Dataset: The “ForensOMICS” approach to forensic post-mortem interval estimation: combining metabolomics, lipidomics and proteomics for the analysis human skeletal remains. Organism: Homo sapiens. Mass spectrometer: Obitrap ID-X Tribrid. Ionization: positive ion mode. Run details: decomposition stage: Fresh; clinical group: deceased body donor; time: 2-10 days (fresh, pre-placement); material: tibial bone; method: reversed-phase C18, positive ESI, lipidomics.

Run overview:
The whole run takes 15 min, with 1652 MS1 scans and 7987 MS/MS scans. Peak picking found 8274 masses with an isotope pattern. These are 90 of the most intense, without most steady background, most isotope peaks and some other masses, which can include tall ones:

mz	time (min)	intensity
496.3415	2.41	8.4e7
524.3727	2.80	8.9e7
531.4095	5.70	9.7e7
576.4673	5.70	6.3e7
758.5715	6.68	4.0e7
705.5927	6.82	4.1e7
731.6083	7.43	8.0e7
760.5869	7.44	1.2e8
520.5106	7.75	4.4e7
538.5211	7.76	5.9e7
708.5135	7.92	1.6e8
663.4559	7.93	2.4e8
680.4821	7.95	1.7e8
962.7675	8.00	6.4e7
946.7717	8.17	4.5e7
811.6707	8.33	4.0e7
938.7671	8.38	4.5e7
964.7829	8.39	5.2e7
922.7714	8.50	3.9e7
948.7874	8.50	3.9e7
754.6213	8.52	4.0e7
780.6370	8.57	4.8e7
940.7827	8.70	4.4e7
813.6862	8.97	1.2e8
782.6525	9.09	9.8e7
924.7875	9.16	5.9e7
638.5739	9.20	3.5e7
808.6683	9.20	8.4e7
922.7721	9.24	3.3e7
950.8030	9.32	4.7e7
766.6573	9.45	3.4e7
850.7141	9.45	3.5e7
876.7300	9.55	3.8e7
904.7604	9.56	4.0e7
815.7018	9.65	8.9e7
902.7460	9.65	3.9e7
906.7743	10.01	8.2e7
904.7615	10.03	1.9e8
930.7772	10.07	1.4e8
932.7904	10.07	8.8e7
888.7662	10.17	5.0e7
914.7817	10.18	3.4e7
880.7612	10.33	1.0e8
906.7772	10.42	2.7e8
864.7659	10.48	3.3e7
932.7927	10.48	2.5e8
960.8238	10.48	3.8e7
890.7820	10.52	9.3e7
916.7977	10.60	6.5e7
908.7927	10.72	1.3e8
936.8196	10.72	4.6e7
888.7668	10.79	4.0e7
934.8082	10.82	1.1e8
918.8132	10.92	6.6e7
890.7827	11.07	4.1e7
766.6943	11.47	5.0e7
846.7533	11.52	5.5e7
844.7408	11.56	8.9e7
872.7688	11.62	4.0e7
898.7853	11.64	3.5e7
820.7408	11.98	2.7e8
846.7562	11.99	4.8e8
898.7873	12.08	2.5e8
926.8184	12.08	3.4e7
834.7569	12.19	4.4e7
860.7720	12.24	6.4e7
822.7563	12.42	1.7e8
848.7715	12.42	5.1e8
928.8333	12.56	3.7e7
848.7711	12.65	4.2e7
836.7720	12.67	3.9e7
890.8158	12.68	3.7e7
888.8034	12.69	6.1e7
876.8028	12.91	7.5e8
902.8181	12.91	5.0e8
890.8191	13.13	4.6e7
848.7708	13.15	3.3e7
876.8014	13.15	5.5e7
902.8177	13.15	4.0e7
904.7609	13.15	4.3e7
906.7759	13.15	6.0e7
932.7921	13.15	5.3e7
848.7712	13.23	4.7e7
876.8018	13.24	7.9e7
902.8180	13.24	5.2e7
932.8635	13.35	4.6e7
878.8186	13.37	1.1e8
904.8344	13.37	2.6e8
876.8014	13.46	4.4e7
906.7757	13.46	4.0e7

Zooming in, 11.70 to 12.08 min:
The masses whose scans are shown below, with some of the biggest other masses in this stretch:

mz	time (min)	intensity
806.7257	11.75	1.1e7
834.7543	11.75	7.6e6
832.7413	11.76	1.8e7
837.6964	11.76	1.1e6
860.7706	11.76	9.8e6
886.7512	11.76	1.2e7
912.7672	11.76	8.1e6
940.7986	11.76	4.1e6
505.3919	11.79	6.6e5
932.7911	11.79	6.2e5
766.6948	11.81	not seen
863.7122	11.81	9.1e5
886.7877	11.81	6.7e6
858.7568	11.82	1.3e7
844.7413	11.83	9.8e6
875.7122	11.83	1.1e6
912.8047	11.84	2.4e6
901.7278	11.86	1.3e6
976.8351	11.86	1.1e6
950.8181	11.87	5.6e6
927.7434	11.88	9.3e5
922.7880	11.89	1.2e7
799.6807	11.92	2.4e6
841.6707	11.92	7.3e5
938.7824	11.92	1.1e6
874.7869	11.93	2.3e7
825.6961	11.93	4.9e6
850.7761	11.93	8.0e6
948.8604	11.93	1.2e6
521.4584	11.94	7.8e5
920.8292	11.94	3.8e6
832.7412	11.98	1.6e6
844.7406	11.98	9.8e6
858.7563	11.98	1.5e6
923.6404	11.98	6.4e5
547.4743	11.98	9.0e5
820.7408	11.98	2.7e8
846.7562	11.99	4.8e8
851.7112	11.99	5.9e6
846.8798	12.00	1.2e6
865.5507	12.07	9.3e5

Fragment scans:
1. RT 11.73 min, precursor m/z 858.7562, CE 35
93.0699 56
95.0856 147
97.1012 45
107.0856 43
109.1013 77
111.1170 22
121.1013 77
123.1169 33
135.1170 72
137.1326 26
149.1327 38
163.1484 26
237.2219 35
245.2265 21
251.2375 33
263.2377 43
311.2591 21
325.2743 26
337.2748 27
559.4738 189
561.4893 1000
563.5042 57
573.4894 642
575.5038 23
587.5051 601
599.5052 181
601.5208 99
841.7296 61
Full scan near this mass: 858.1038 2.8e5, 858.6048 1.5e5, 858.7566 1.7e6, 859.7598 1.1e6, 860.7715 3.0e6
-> Lipid: TG 51:4 (C54H96O6, [M+NH4]+).
Annotated peaks: 93.0699 C7H9+; 95.0856 C7H11+; 97.1012 C7H13+; 107.0856 C8H11+; 109.1013 C8H13+; 263.2377 C18H31O+; 559.4738 C36H63O4+; 561.4893 C36H65O4+; 563.5042 C36H67O4+; 573.4894 C37H65O4+; 587.5051 C38H67O4+; 599.5052 C39H67O4+; 601.5208 C39H69O4+; 841.7296 C54H97O6+ (NH3 lost)

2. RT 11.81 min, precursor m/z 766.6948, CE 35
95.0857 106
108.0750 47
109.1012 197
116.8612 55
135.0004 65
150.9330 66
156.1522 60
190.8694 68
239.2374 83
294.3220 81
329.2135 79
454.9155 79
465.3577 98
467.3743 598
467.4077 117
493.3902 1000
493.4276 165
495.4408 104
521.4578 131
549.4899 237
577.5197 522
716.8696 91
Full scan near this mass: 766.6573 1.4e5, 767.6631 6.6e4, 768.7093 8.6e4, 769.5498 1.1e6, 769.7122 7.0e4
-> triacylglycerol; TG 44:1; C47H88O6; [M+NH4]+. Sum composition; the individual chains are not resolved.
Annotated peaks: 95.0857 C7H11+; 109.1012 C8H13+; 239.2374 C16H31O+; 467.3743 C28H51O5+; 493.4276 C31H57O4+; 495.4408 C31H59O4+; 521.4578 C33H61O4+; 549.4899 C35H65O4+; 577.5197 C37H69O4+

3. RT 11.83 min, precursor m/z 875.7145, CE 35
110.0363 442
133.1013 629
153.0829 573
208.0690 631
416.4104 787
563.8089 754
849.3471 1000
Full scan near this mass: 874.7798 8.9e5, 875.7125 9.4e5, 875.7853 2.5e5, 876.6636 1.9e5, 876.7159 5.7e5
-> The ion is C55H96NaO6+. A better scan would help confirm this. Much of the strong signal is not assigned to this ion.

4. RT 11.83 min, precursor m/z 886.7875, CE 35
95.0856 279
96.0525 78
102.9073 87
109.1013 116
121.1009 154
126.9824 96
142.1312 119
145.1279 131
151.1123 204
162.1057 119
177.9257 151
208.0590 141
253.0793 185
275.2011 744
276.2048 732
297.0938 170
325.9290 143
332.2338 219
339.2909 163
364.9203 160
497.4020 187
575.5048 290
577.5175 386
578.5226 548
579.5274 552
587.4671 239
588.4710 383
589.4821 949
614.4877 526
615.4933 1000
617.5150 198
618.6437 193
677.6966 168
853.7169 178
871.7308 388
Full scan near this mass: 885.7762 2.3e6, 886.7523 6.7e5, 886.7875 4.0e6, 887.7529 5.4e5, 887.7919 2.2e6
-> Tentative composition C56H104NO6+.

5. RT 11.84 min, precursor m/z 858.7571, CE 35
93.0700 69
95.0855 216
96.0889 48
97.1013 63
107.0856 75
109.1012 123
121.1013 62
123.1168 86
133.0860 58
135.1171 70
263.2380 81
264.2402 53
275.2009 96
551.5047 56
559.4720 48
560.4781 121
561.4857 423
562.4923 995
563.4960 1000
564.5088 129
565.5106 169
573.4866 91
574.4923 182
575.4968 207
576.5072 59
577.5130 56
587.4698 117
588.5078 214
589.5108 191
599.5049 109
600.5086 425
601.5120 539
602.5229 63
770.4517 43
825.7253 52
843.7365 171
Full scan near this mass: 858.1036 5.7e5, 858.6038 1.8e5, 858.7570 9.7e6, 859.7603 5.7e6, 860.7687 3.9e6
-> [M+NH4]+ of TG 51:4, C54H96O6 (rule-based lipid annotation).
Annotated peaks: 93.0700 C7H9+; 95.0855 C7H11+; 97.1013 C7H13+; 107.0856 C8H11+; 109.1012 C8H13+; 123.1168 C9H15+; 263.2380 C18H31O+; 275.2009 C18H27O2+; 551.5047 C35H67O4+; 559.4720 C36H63O4+; 560.4781 C36H64O4+•; 561.4857 C36H65O4+; 573.4866 C37H65O4+; 587.4698 C37H63O5+; 599.5049 C39H67O4+

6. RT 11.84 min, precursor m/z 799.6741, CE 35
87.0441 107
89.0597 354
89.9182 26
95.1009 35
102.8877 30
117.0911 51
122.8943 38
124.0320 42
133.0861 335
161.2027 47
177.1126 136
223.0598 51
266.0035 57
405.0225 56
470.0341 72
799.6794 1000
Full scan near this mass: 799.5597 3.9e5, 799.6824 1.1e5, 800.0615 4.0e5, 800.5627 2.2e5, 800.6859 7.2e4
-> By mass alone: 133.0861 C6H13O3+, 117.0911 C6H13O2+, 89.0597 C4H9O2+, 87.0441 C4H7O2+.

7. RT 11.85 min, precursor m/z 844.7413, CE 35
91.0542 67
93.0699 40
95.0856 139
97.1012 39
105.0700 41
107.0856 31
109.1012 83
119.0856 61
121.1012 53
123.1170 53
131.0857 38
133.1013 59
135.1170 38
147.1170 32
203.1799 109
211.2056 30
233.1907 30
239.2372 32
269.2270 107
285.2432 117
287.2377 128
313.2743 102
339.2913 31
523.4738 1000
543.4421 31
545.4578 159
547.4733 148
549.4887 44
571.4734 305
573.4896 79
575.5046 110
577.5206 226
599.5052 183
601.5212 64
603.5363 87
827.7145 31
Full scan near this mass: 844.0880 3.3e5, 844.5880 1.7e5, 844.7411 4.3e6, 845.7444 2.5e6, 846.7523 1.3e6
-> triacylglycerol; TG 50:4; C53H94O6; [M+NH4]+.
Annotated peaks: 91.0542 C7H7+; 93.0699 C7H9+; 95.0856 C7H11+; 105.0700 C8H9+; 109.1012 C8H13+; 119.0856 C9H11+; 123.1170 C9H15+; 133.1013 C10H13+; 203.1799 C15H23+; 269.2270 C20H29+; 285.2432 C17H33O3+; 287.2377 C20H31O+; 313.2743 C19H37O3+; 523.4738 C33H63O4+; 545.4578 C35H61O4+; 547.4733 C35H63O4+; 549.4887 C35H65O4+; 571.4734 C37H63O4+; 573.4896 C37H65O4+; 575.5046 C37H67O4+; 577.5206 C37H69O4+; 599.5052 C39H67O4+; 601.5212 C39H69O4+; 603.5363 C39H71O4+

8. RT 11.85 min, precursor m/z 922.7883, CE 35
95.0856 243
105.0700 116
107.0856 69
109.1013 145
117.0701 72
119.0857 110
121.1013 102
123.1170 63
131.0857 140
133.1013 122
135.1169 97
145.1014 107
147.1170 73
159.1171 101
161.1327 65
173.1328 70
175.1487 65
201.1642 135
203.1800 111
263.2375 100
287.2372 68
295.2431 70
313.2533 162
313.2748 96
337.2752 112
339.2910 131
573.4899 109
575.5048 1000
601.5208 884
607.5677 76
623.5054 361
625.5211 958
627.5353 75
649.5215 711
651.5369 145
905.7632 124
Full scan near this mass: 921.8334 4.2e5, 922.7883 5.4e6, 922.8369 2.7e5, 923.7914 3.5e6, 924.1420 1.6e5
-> triacylglycerol; TG 56:7; C59H100O6; [M+NH4]+. Only the total of carbons and double bonds is known.
Annotated peaks: 95.0856 C7H11+; 105.0700 C8H9+; 107.0856 C8H11+; 109.1013 C8H13+; 117.0701 C9H9+; 119.0857 C9H11+; 123.1170 C9H15+; 131.0857 C10H11+; 133.1013 C10H13+; 145.1014 C11H13+; 147.1170 C11H15+; 159.1171 C12H15+; 161.1327 C12H17+; 173.1328 C13H17+; 175.1487 C13H19+; 201.1642 C15H21+; 203.1800 C15H23+; 263.2375 C18H31O+; 287.2372 C20H31O+; 295.2431 C22H31+; 313.2533 C22H33O+; 313.2748 C19H37O3+; 337.2752 C21H37O3+; 339.2910 C21H39O3+; 573.4899 C37H65O4+; 575.5048 C37H67O4+; 601.5208 C39H69O4+; 607.5677 C39H75O4+; 623.5054 C41H67O4+; 625.5211 C41H69O4+; 627.5353 C41H71O4+; 649.5215 C43H69O4+; 651.5369 C43H71O4+; 905.7632 C59H101O6+ (NH3 lost)

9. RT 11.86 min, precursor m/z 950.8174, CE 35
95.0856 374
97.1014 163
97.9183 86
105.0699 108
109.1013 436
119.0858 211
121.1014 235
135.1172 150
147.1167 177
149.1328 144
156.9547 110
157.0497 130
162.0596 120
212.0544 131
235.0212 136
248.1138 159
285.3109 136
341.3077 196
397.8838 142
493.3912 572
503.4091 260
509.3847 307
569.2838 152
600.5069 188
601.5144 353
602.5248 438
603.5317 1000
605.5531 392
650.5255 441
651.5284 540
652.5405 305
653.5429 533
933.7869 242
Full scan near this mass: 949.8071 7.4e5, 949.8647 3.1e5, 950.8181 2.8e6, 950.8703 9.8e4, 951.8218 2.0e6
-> The ion is C61H108NO6+. A better scan would help confirm this. Estimated probability 0.98.
Annotated peaks: 95.0856 C7H11+; 97.1014 C7H13+; 105.0699 C8H9+; 109.1013 C8H13+; 119.0858 C9H11+; 147.1167 C11H15+; 149.1328 C11H17+; 157.0497 C7H9O4+; 248.1138 C10H18NO6+; 341.3077 C24H39N+•; 503.4091 C32H55O4+; 509.3847 C30H53O6+; 602.5248 C39H70O4+•; 650.5255 C43H70O4+•; 652.5405 C43H72O4+•

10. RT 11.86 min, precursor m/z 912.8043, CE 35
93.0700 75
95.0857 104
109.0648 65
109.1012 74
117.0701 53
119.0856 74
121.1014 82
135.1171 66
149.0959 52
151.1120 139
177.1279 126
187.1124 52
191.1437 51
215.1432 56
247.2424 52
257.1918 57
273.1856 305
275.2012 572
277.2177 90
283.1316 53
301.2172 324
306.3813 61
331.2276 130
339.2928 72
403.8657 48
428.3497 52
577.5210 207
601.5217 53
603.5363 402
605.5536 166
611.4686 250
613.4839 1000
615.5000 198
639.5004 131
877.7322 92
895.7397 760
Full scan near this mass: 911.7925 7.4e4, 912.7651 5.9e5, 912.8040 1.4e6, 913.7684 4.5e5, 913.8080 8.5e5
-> C58H106NO6+; most likely C58H102O6 as [M+NH4]+. No structure assigned. Estimated probability 0.79.
Annotated peaks: 93.0700 C7H9+; 95.0857 C7H11+; 109.0648 C7H9O+; 109.1012 C8H13+; 117.0701 C9H9+; 119.0856 C9H11+; 149.0959 C10H13O+; 151.1120 C10H15O+; 177.1279 C12H17O+; 187.1124 C13H15O+; 191.1437 C13H19O+; 215.1432 C15H19O+; 247.2424 C18H31+; 273.1856 C18H25O2+; 275.2012 C18H27O2+; 301.2172 C20H29O2+; 331.2276 C21H31O3+; 577.5210 C37H69O4+; 601.5217 C39H69O4+; 603.5363 C39H71O4+; 605.5536 C42H71NO+•; 613.4839 C39H65O5+; 615.5000 C39H67O5+

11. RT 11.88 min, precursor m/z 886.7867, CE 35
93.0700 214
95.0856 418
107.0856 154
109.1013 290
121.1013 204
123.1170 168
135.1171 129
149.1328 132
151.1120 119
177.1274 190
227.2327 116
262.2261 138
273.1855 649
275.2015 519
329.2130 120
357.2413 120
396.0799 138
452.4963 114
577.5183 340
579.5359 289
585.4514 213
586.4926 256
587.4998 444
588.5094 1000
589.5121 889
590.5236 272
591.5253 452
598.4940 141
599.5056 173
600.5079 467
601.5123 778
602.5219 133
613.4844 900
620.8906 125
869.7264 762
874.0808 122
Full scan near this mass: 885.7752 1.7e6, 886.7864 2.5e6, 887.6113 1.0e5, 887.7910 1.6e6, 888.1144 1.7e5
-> Lipid: TG 53:4 (C56H100O6, [M+NH4]+).
Annotated peaks: 93.0700 C7H9+; 95.0856 C7H11+; 107.0856 C8H11+; 109.1013 C8H13+; 123.1170 C9H15+; 149.1328 C11H17+; 151.1120 C10H15O+; 177.1274 C12H17O+; 273.1855 C18H25O2+; 275.2015 C18H27O2+; 329.2130 C24H27N+•; 357.2413 C23H33O3+; 577.5183 C37H69O4+; 579.5359 C37H71O4+; 588.5094 C38H68O4+•; 598.4940 C39H66O4+•; 599.5056 C39H67O4+

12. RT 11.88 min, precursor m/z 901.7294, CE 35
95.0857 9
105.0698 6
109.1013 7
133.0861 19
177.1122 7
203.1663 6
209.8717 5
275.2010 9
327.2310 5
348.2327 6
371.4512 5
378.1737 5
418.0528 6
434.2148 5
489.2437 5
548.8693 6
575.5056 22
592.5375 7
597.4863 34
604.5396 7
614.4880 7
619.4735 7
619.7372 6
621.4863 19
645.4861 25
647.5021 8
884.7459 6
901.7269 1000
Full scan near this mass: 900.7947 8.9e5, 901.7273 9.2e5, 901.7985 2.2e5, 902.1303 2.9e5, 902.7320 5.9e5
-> C57H98NaO6+; most likely C57H98O6 as [M+Na]+. No structure assigned. Estimated probability 0.86. Likely class: Glycerolipids. A better scan would help confirm this.
Annotated peaks: 95.0857 C7H11+; 105.0698 C8H9+; 109.1013 C8H13+; 275.2010 C18H27O2+; 575.5056 C37H67O4+; 614.4880 C37H67NaO5+•; 619.4735 C41H63O4+; 645.4861 C41H66NaO4+; 901.7269 C57H98NaO6+ (precursor)

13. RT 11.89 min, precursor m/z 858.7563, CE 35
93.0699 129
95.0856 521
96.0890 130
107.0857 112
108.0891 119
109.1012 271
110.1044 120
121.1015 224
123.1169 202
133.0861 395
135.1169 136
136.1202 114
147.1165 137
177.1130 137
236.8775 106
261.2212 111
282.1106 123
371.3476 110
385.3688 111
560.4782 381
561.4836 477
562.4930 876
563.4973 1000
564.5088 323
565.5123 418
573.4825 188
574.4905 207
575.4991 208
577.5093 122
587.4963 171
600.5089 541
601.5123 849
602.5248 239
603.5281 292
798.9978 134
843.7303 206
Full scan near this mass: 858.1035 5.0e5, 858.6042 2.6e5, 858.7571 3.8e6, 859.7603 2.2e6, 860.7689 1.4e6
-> The ion is C54H100NO6+.

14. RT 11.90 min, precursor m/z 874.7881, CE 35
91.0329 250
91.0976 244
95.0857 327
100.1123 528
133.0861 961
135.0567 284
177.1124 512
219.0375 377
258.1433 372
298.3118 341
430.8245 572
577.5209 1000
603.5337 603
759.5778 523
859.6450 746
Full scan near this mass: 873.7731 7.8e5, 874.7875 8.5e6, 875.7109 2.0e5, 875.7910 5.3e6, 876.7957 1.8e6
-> The ion is C55H104NO6+. Estimated probability 0.95.
Annotated peaks: 95.0857 C7H11+; 298.3118 C19H40NO+; 577.5209 C37H69O4+; 603.5337 C39H71O4+

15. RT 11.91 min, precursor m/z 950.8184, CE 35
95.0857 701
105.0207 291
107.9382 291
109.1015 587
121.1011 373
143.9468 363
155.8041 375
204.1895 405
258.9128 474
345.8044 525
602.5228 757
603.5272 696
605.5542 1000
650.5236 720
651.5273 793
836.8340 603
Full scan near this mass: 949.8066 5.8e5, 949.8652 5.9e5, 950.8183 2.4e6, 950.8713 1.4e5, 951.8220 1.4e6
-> The ion is C61H108NO6+.

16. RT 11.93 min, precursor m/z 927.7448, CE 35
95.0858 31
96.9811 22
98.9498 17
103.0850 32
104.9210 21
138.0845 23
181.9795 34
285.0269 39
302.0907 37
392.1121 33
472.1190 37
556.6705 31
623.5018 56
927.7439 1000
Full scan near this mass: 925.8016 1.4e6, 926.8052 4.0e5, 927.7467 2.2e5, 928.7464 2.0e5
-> Comes out with scan 8, and the two masses fit one molecule, C59H100O6, as [M+NH4]+ there and [M+Na]+ here. That would make the ion C59H100NaO6+.

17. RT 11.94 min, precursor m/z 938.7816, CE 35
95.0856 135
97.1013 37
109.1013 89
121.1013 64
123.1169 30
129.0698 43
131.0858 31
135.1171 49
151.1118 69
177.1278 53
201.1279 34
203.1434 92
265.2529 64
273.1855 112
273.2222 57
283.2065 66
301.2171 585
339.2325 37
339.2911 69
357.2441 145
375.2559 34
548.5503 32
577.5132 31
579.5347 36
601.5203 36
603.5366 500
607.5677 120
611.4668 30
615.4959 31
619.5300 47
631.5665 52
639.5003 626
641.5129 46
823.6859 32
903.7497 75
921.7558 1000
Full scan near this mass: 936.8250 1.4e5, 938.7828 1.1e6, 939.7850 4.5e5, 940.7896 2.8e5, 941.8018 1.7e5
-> C59H104NO7+ fits the precursor's mass; [M+NH4]+ of C59H100O7. Structure not assigned.
Annotated peaks: 95.0856 C7H11+; 109.1013 C8H13+; 129.0698 C10H9+; 151.1118 C10H15O+; 177.1278 C12H17O+; 203.1434 C14H19O+; 265.2529 C18H33O+; 273.1855 C18H25O2+; 273.2222 C19H29O+; 283.2065 C20H27O+; 301.2171 C20H29O2+; 339.2911 C21H39O3+; 357.2441 C23H33O3+; 603.5366 C39H71O4+; 607.5677 C39H75O4+; 619.5300 C39H71O5+; 631.5665 C41H75O4+; 639.5003 C41H67O5+; 641.5129 C41H69O5+; 921.7558 C59H101O7+ (NH3 lost)

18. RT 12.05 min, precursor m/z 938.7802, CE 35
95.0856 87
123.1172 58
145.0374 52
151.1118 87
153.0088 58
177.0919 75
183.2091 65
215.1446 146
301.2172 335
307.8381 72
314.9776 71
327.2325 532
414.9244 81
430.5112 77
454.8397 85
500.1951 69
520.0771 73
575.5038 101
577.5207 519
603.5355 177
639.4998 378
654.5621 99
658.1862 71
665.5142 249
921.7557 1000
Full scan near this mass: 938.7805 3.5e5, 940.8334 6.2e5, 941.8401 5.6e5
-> By mass alone: 151.1118 C10H15O+, 123.1172 C9H15+, 95.0856 C7H11+.

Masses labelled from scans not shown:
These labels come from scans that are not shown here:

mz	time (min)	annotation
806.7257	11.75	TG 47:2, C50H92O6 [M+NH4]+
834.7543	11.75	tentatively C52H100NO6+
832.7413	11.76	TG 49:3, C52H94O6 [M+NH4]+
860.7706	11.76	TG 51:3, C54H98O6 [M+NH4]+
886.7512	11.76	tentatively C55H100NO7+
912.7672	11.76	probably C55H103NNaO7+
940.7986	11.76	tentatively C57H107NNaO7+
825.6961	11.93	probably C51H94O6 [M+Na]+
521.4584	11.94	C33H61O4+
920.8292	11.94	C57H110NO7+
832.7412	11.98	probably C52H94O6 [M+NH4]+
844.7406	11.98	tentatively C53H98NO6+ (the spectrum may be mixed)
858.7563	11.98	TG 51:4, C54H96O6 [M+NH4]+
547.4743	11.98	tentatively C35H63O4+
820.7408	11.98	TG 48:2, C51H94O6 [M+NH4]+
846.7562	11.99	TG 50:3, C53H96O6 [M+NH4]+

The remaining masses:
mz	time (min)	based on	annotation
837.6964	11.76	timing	probably [M+Na]+ of the molecule that gives 832.7413 (TG 49:3)
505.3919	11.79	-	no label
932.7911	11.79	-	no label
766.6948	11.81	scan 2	TG 44:1, C47H88O6 [M+NH4]+ (not in the survey scan, so doubtful)
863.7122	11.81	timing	probably [M+Na]+ of the molecule that gives 858.7568 (TG 51:4)
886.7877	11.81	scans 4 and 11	TG 53:4, C56H100O6 [M+NH4]+
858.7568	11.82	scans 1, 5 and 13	TG 51:4, C54H96O6 [M+NH4]+
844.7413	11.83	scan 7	TG 50:4, C53H94O6 [M+NH4]+
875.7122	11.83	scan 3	probably C55H96NaO6+ (the spectrum may be mixed)
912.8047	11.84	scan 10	probably C58H102O6 [M+NH4]+
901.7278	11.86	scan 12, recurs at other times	probably C57H98O6 [M+Na]+ (perhaps background, or a peak's tail)
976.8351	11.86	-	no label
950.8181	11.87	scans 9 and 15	probably C61H108NO6+
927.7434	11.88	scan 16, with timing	probably [M+Na]+ of the molecule that gives 922.7880 (TG 56:7)
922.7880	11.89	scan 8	TG 56:7, C59H100O6 [M+NH4]+
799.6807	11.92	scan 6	no label
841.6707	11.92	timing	probably [M+K]+ of the molecule that gives 825.6961 (C51H94O6)
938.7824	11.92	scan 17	probably C59H100O7 [M+NH4]+
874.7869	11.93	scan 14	C55H104NO6+
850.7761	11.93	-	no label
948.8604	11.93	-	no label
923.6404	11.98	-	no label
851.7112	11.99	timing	probably [M+Na]+ of the molecule that gives 846.7562 (TG 50:3)
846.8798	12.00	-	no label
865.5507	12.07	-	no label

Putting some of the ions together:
- At 11.76 min, 2 masses probably come from one molecule, TG 49:3 (C52H94O6): 832.7413 [M+NH4]+ and 837.6964 [M+Na]+.
- At 11.82 min, 2 masses probably come from one molecule, TG 51:4 (C54H96O6): 858.7568 [M+NH4]+ and 863.7122 [M+Na]+.
- At 11.89 min, 2 masses probably come from one molecule, TG 56:7 (C59H100O6): 922.7880 [M+NH4]+ and 927.7434 [M+Na]+.
- At 11.93 min, 2 masses probably come from one molecule, C51H94O6: 825.6961 [M+Na]+ and 841.6707 [M+K]+.
- At 11.99 min, 2 masses probably come from one molecule, TG 50:3 (C53H96O6): 846.7562 [M+NH4]+ and 851.7112 [M+Na]+.